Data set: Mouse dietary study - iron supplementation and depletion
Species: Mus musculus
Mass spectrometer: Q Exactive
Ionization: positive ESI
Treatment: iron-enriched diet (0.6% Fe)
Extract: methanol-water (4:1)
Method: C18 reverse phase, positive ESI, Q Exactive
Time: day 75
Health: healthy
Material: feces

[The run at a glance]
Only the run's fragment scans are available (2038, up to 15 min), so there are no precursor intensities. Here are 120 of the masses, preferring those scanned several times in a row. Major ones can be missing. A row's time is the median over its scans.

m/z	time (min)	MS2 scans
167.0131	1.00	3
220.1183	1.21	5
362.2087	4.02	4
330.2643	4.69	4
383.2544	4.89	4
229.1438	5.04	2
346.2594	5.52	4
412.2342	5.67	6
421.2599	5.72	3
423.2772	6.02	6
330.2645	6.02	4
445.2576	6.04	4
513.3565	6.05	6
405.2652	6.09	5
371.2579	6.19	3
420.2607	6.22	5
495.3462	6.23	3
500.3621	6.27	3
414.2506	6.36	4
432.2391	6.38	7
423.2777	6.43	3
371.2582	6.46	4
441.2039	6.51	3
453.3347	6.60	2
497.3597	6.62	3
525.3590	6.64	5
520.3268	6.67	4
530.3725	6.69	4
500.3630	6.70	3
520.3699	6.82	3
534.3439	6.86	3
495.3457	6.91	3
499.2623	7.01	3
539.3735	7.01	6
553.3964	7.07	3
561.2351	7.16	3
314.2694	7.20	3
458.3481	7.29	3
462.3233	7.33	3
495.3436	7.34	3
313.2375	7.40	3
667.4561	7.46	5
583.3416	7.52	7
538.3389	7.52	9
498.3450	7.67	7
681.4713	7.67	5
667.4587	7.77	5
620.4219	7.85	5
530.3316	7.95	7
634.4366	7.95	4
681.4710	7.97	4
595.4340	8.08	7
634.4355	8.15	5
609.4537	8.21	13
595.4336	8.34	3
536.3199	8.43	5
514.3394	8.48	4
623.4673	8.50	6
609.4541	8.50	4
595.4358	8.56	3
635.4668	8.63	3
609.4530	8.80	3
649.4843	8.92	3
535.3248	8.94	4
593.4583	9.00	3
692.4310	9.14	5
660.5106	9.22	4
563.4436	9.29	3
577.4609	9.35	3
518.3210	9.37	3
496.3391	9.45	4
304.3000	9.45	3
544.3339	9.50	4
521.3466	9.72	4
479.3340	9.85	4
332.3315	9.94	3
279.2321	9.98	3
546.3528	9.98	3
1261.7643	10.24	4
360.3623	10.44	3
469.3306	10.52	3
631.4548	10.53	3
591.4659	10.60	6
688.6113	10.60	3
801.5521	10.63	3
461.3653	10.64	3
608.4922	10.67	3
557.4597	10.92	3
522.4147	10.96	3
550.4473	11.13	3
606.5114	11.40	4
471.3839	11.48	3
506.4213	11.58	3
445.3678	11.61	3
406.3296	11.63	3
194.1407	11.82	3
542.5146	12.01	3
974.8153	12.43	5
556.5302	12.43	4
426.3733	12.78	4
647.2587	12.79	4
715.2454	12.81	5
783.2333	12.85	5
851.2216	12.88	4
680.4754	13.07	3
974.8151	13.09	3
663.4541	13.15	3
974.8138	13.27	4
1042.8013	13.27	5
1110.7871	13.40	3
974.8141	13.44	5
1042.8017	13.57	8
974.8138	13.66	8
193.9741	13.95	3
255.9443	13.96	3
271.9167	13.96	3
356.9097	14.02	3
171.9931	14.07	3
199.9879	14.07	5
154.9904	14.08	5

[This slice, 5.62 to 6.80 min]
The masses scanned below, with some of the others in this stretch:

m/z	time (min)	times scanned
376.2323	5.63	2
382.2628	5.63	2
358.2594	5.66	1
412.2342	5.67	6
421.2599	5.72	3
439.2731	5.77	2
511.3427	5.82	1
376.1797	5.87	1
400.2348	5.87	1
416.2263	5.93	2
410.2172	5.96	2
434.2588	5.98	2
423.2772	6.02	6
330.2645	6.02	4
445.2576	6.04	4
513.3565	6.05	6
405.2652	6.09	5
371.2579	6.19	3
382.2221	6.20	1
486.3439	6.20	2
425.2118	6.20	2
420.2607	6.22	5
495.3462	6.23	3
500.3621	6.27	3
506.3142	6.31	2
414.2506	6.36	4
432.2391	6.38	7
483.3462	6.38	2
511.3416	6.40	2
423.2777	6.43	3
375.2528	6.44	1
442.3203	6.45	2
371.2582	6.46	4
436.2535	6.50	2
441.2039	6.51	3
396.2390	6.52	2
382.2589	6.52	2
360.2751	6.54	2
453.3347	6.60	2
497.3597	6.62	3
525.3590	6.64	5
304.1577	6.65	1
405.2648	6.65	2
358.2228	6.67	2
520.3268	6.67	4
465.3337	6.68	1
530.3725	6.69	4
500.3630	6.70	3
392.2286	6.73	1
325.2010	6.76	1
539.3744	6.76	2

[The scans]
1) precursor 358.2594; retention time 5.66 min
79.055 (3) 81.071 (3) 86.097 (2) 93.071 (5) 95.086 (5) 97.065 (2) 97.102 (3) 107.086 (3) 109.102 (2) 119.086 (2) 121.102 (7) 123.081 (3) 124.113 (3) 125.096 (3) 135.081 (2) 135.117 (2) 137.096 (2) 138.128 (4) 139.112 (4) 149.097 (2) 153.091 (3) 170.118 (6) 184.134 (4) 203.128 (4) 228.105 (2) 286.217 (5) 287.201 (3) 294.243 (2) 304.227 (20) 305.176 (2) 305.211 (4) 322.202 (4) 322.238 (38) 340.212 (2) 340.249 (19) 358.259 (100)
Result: Peaks explained: 340.249 C19H34NO4+, 322.238 C19H32NO3+, 304.227 C19H30NO2+, 121.102 C9H13+. Likely formula C19H35NO5 ([M+H]+, ion C19H36NO5+).

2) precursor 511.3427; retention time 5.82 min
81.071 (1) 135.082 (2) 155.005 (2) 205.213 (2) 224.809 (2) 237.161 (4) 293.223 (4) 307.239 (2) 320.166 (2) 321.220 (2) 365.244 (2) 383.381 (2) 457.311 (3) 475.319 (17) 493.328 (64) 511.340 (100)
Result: Formula candidates: C25H52O8P+, score 0.17.

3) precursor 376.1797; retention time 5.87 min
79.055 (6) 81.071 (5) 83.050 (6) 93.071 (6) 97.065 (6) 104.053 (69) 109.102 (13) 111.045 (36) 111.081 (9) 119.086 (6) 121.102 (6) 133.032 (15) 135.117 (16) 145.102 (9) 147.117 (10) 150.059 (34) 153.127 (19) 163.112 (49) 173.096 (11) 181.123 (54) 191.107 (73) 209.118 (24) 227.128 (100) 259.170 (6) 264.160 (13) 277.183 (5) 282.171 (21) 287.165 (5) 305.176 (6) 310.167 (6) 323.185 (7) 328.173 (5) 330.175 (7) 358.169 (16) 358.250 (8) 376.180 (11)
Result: Assigned ions: 227.128 C12H19O4+, 191.107 C12H15O2+. Likely formula C17H29NO6S ([M+H]+, ion C17H30NO6S+). Likely class: Carboxylic acids and derivatives.
Candidates for C17H29NO6S [M+H]+, with the chance of each: CSCCC(NC(=O)CCC(=O)CCCCCCCC(=O)O)C(=O)O (in silico), p=0.11; CSCCC(NC(=O)CCCCCCCC(=O)CCC(=O)O)C(=O)O (in silico), p=0.07; not listed, p=0.82

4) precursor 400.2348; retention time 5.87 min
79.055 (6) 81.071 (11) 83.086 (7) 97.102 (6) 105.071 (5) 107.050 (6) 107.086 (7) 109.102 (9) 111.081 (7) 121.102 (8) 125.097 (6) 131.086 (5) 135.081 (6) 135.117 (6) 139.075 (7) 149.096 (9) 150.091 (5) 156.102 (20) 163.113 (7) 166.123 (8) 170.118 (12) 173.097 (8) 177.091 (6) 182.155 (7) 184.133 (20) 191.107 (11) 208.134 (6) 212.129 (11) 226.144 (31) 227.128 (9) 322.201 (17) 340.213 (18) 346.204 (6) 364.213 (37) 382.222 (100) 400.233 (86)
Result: Fragment formulas: 382.222 C20H32NO6+, 364.213 C20H30NO5+. Composition C20H34NO7+; not identified further.
Candidates for C20H33NO7 [M+H]+, with the chance of each: candoxatrilat, COCCOCC(CC1(C(=O)NC2CCC(C(=O)O)CC2)CCCC1)C(=O)O, p=0.11; not listed, p=0.89

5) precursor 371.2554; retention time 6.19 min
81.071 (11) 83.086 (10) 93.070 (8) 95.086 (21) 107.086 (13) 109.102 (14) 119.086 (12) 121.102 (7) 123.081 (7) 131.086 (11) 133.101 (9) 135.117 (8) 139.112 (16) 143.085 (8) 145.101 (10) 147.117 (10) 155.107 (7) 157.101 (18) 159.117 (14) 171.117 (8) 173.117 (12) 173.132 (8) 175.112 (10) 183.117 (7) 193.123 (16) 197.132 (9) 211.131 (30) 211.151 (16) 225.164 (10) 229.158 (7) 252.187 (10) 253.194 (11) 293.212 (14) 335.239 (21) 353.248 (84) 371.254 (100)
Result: By mass alone: 159.117 C12H15+, 157.101 C12H13+, 109.102 C8H13+, 107.086 C8H11+, 95.086 C7H11+. Formula candidates: C22H36NaO3+, score 0.19. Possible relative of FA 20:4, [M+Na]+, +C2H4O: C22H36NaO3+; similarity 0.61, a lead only.

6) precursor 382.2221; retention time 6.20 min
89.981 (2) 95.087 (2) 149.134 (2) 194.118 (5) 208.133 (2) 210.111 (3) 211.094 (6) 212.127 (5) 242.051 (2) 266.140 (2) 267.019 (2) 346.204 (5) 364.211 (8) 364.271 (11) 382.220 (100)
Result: Likely formula C18H33NO6 ([M+Na]+, ion C18H33NNaO6+). This ion alone may not settle the call.

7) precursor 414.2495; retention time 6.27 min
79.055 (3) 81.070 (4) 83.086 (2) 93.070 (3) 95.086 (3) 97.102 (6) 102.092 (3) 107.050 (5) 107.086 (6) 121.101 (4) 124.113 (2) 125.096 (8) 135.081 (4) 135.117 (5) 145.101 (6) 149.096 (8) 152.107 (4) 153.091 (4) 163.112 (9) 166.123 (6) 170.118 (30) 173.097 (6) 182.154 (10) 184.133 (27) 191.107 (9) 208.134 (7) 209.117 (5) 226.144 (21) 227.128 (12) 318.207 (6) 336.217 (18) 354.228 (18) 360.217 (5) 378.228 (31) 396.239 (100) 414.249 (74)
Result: Peaks explained: 396.239 C21H34NO6+, 378.228 C21H32NO5+, 336.217 C19H30NO4+, 226.144 C12H20NO3+, 184.133 C10H18NO2+, 170.118 C9H16NO2+. Level 4: C21H35NO7 | [M+H]+.

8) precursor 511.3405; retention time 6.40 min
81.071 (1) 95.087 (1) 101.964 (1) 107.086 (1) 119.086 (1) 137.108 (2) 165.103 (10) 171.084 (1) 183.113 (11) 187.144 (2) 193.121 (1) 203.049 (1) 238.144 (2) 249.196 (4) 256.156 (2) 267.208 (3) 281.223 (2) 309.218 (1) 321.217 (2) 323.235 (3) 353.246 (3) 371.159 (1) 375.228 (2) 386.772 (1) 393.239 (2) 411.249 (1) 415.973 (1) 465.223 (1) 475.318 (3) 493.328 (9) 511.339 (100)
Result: Best ion formula, uncertain: C27H47N2O7+. This scan alone may not settle the call.

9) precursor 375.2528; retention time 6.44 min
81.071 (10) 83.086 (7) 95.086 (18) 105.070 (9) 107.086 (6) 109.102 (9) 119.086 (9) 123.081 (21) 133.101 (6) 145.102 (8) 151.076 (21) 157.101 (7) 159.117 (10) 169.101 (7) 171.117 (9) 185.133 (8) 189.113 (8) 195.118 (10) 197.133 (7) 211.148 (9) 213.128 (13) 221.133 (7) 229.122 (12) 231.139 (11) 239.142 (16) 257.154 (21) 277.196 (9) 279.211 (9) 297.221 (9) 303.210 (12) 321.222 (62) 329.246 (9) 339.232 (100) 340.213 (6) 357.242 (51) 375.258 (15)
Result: Peaks explained: 339.232 C23H31O2+, 321.222 C23H29O+. Composition C23H35O4+; not identified further. Likely class: Steroids and steroid derivatives.
Candidates, with the chance of each: CC(CC(=O)O)C1CCC2C3C(=O)CC4CC(O)CCC4(C)C3CC(O)C12C as [M+H-H2O]+, p=0.40; CC12CCC(O)CC1CCC1C2CC(O)C2(C)C(C3=CC(=O)OC3)CCC12 as [M+H]+, p=0.07; Digitoxigenin, CC12CCC(O)CC1CCC1C2CCC2(C)C(C3=CC(=O)OC3)CCC12O as [M+H]+, p=0.04; CC12CCC(O)CC1CC(=O)C1C2CC(O)C2(C)C(CCCC(=O)O)CCC12 as [M+H-H2O]+, p=0.03; not listed, p=0.46

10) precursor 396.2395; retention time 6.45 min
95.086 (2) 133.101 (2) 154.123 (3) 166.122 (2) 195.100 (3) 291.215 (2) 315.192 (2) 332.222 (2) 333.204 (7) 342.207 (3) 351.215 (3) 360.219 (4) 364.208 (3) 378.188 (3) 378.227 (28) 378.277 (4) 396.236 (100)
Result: Neutral losses: 2 H2O to 360.219. Formula candidates: C21H34NO6+, score 0.89. Top candidate: [M+H]+ of C21H33NO6. If C21H34NO6+: fragments: 378.227 C21H32NO5+, 360.219 C21H30NO4+, 342.207 C21H28NO3+, 332.222 C20H30NO3+, 154.123 C9H16NO+, 95.086 C7H11+.

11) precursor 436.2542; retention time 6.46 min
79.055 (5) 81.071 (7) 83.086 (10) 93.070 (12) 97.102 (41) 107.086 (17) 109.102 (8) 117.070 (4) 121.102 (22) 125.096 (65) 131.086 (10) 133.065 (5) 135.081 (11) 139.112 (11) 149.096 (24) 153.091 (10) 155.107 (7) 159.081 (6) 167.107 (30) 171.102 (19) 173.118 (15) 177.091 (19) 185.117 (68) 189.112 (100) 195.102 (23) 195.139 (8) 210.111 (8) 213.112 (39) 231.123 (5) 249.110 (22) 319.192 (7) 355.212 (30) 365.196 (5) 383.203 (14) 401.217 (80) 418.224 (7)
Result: Peaks explained: 401.217 C20H33O8+, 213.112 C11H17O4+, 189.112 C9H17O4+, 185.117 C10H17O3+, 125.096 C8H13O+, 97.102 C7H13+. Likely formula C20H34O9 ([M+NH4]+, ion C20H38NO9+).

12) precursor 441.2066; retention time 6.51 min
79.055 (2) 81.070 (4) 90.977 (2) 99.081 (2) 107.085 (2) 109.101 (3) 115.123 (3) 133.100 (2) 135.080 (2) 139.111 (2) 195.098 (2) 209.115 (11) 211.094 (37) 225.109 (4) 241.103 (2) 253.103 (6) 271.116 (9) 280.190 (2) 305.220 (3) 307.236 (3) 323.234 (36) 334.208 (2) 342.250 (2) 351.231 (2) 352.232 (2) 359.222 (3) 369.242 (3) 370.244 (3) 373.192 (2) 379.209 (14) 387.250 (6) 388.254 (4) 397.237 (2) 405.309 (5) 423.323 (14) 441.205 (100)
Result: By mass alone: 115.123 C6H15N2+, 109.101 C8H13+, 81.070 C6H9+, 79.055 C6H7+.

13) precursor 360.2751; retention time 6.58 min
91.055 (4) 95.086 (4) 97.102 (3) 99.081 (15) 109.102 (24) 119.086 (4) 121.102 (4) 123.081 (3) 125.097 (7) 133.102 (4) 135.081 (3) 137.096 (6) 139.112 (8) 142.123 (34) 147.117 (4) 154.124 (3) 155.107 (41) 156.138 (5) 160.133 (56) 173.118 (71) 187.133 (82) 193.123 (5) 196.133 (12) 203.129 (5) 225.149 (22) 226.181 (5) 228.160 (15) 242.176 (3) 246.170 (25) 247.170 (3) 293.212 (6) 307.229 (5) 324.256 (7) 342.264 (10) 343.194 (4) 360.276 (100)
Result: Peaks explained: 246.170 C12H24NO4+, 187.133 C10H19O3+, 173.118 C9H17O3+, 160.133 C8H18NO2+, 155.107 C9H15O2+, 142.123 C8H16NO+. Likely formula C19H37NO5 ([M+H]+, ion C19H38NO5+). Likely class: Fatty Acyls.

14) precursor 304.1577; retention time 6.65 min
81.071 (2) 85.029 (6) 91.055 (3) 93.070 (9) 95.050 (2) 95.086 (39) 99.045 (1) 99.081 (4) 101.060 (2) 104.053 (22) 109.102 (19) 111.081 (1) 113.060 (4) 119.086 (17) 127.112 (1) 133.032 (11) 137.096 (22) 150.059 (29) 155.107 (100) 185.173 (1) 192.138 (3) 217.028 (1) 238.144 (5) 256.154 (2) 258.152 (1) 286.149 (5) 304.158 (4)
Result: Assigned product ions: 155.107 C9H15O2+, 150.059 C5H12NO2S+, 137.096 C9H13O+, 109.102 C8H13+, 104.053 C4H10NS+, 95.086 C7H11+. Likely formula C14H25NO4S ([M+H]+, ion C14H26NO4S+). Likely class: Carboxylic acids and derivatives.
Candidates for C14H25NO4S [M+H]+, with the chance of each: CCCCCC(=O)CCC(=O)NC(CCSC)C(=O)O (in silico), p=0.11; CSCCC(NC(=O)CCC(=O)CCC(C)C)C(=O)O (in silico), p=0.06; not listed, p=0.83

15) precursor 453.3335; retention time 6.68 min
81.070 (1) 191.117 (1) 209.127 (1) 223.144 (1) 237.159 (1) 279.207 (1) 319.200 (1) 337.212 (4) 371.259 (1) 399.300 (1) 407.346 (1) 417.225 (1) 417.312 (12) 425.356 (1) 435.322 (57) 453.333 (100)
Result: Fragments: 435.322 C25H43N2O4+, 417.312 C25H41N2O3+. Best ion formula, uncertain: C25H45N2O5+.

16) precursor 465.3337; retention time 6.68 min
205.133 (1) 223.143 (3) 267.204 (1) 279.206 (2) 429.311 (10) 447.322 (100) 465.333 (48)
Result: Formula candidates: C26H45N2O5+, score 0.60. Top candidate: [M+H]+ of C26H44N2O5. If C26H45N2O5+: fragment formulas: 447.322 C26H43N2O4+, 429.311 C26H41N2O3+.

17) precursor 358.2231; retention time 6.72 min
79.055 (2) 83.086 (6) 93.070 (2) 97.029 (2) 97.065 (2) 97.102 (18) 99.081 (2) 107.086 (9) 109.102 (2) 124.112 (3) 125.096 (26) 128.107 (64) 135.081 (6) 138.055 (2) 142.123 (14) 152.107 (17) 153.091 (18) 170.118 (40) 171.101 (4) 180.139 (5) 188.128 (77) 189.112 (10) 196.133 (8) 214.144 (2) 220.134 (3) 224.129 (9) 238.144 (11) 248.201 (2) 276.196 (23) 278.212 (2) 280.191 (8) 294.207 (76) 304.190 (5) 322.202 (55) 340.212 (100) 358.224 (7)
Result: Assigned ions: 340.212 C18H30NO5+, 188.128 C9H18NO3+. Composition C18H32NO6+; not identified further.

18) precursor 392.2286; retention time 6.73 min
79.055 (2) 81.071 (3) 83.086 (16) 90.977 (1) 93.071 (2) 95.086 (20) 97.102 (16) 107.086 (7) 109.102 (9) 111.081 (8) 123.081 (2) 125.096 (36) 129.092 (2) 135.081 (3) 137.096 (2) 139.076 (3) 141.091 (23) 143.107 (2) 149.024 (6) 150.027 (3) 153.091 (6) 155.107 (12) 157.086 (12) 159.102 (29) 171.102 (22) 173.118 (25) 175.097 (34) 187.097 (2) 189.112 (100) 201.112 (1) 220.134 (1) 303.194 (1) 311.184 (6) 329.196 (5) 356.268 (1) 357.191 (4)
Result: Assigned product ions: 189.112 C9H17O4+, 175.097 C8H15O4+, 173.118 C9H17O3+, 159.102 C8H15O3+, 141.091 C8H13O2+, 125.096 C8H13O+. Likely formula C18H30O8 ([M+NH4]+, ion C18H34NO8+).
Candidates for C18H30O8 [M+NH4]+, with the chance of each: O=C(O)CCCCCCCC(=O)OCOC(=O)CCCCCCC(=O)O (in silico), p=0.22; 9-(8-carboxyoctanoylperoxy)-9-oxononanoic acid, O=C(O)CCCCCCCC(=O)OOC(=O)CCCCCCCC(=O)O, p=0.06; not listed, p=0.72

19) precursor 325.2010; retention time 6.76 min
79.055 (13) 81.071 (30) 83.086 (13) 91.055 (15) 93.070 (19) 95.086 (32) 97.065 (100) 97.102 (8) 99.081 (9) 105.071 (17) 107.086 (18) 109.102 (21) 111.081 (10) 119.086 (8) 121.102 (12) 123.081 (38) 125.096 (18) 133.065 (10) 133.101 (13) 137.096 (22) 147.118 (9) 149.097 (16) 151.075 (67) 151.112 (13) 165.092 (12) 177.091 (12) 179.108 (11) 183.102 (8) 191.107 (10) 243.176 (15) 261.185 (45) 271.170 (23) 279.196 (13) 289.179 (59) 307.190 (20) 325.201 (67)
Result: Composition C18H29O5+; not identified further.

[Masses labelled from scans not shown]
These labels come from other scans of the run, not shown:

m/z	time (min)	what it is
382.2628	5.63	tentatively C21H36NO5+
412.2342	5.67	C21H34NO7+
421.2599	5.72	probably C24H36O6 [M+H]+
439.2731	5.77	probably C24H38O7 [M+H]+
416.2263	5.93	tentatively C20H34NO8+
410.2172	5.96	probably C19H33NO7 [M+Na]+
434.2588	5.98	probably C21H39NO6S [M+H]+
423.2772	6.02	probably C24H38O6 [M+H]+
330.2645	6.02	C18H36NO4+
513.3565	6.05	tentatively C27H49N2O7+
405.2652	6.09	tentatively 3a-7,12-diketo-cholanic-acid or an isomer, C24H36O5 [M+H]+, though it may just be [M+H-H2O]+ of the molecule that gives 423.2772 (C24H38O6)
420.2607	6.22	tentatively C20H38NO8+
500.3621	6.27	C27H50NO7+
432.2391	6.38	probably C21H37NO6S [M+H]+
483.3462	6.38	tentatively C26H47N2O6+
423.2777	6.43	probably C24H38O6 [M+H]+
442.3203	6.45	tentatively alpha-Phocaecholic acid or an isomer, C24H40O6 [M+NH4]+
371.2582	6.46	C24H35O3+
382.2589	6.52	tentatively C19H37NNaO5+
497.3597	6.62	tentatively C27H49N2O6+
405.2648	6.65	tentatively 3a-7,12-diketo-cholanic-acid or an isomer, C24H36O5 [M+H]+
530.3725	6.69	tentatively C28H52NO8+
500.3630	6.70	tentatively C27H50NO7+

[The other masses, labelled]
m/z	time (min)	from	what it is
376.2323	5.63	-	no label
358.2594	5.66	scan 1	probably C19H35NO5 [M+H]+
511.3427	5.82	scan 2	no label
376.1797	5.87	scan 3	probably C17H29NO6S [M+H]+
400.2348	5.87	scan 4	C20H34NO7+
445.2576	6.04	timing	probably [M+Na]+ of the molecule that gives 423.2772 (C24H38O6)
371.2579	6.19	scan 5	no label
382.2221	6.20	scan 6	probably C18H33NO6 [M+Na]+
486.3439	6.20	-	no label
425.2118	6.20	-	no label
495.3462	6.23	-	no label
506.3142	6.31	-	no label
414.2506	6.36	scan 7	probably C21H35NO7 [M+H]+
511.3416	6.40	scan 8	tentatively C27H47N2O7+
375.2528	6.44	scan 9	C23H35O4+
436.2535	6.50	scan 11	probably C20H34O9 [M+NH4]+
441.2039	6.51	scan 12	no label
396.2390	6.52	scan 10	no label
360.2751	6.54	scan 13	probably C19H37NO5 [M+H]+
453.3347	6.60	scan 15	tentatively C25H45N2O5+
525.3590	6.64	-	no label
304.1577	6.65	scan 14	probably C14H25NO4S [M+H]+
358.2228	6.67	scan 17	C18H32NO6+
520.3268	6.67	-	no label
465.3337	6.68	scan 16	no label
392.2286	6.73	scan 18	probably C18H30O8 [M+NH4]+
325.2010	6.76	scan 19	C18H29O5+
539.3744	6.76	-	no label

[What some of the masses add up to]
- At 6.02 min, 2 masses probably come from one molecule, C24H38O6: 423.2772 [M+H]+ and 445.2576 [M+Na]+.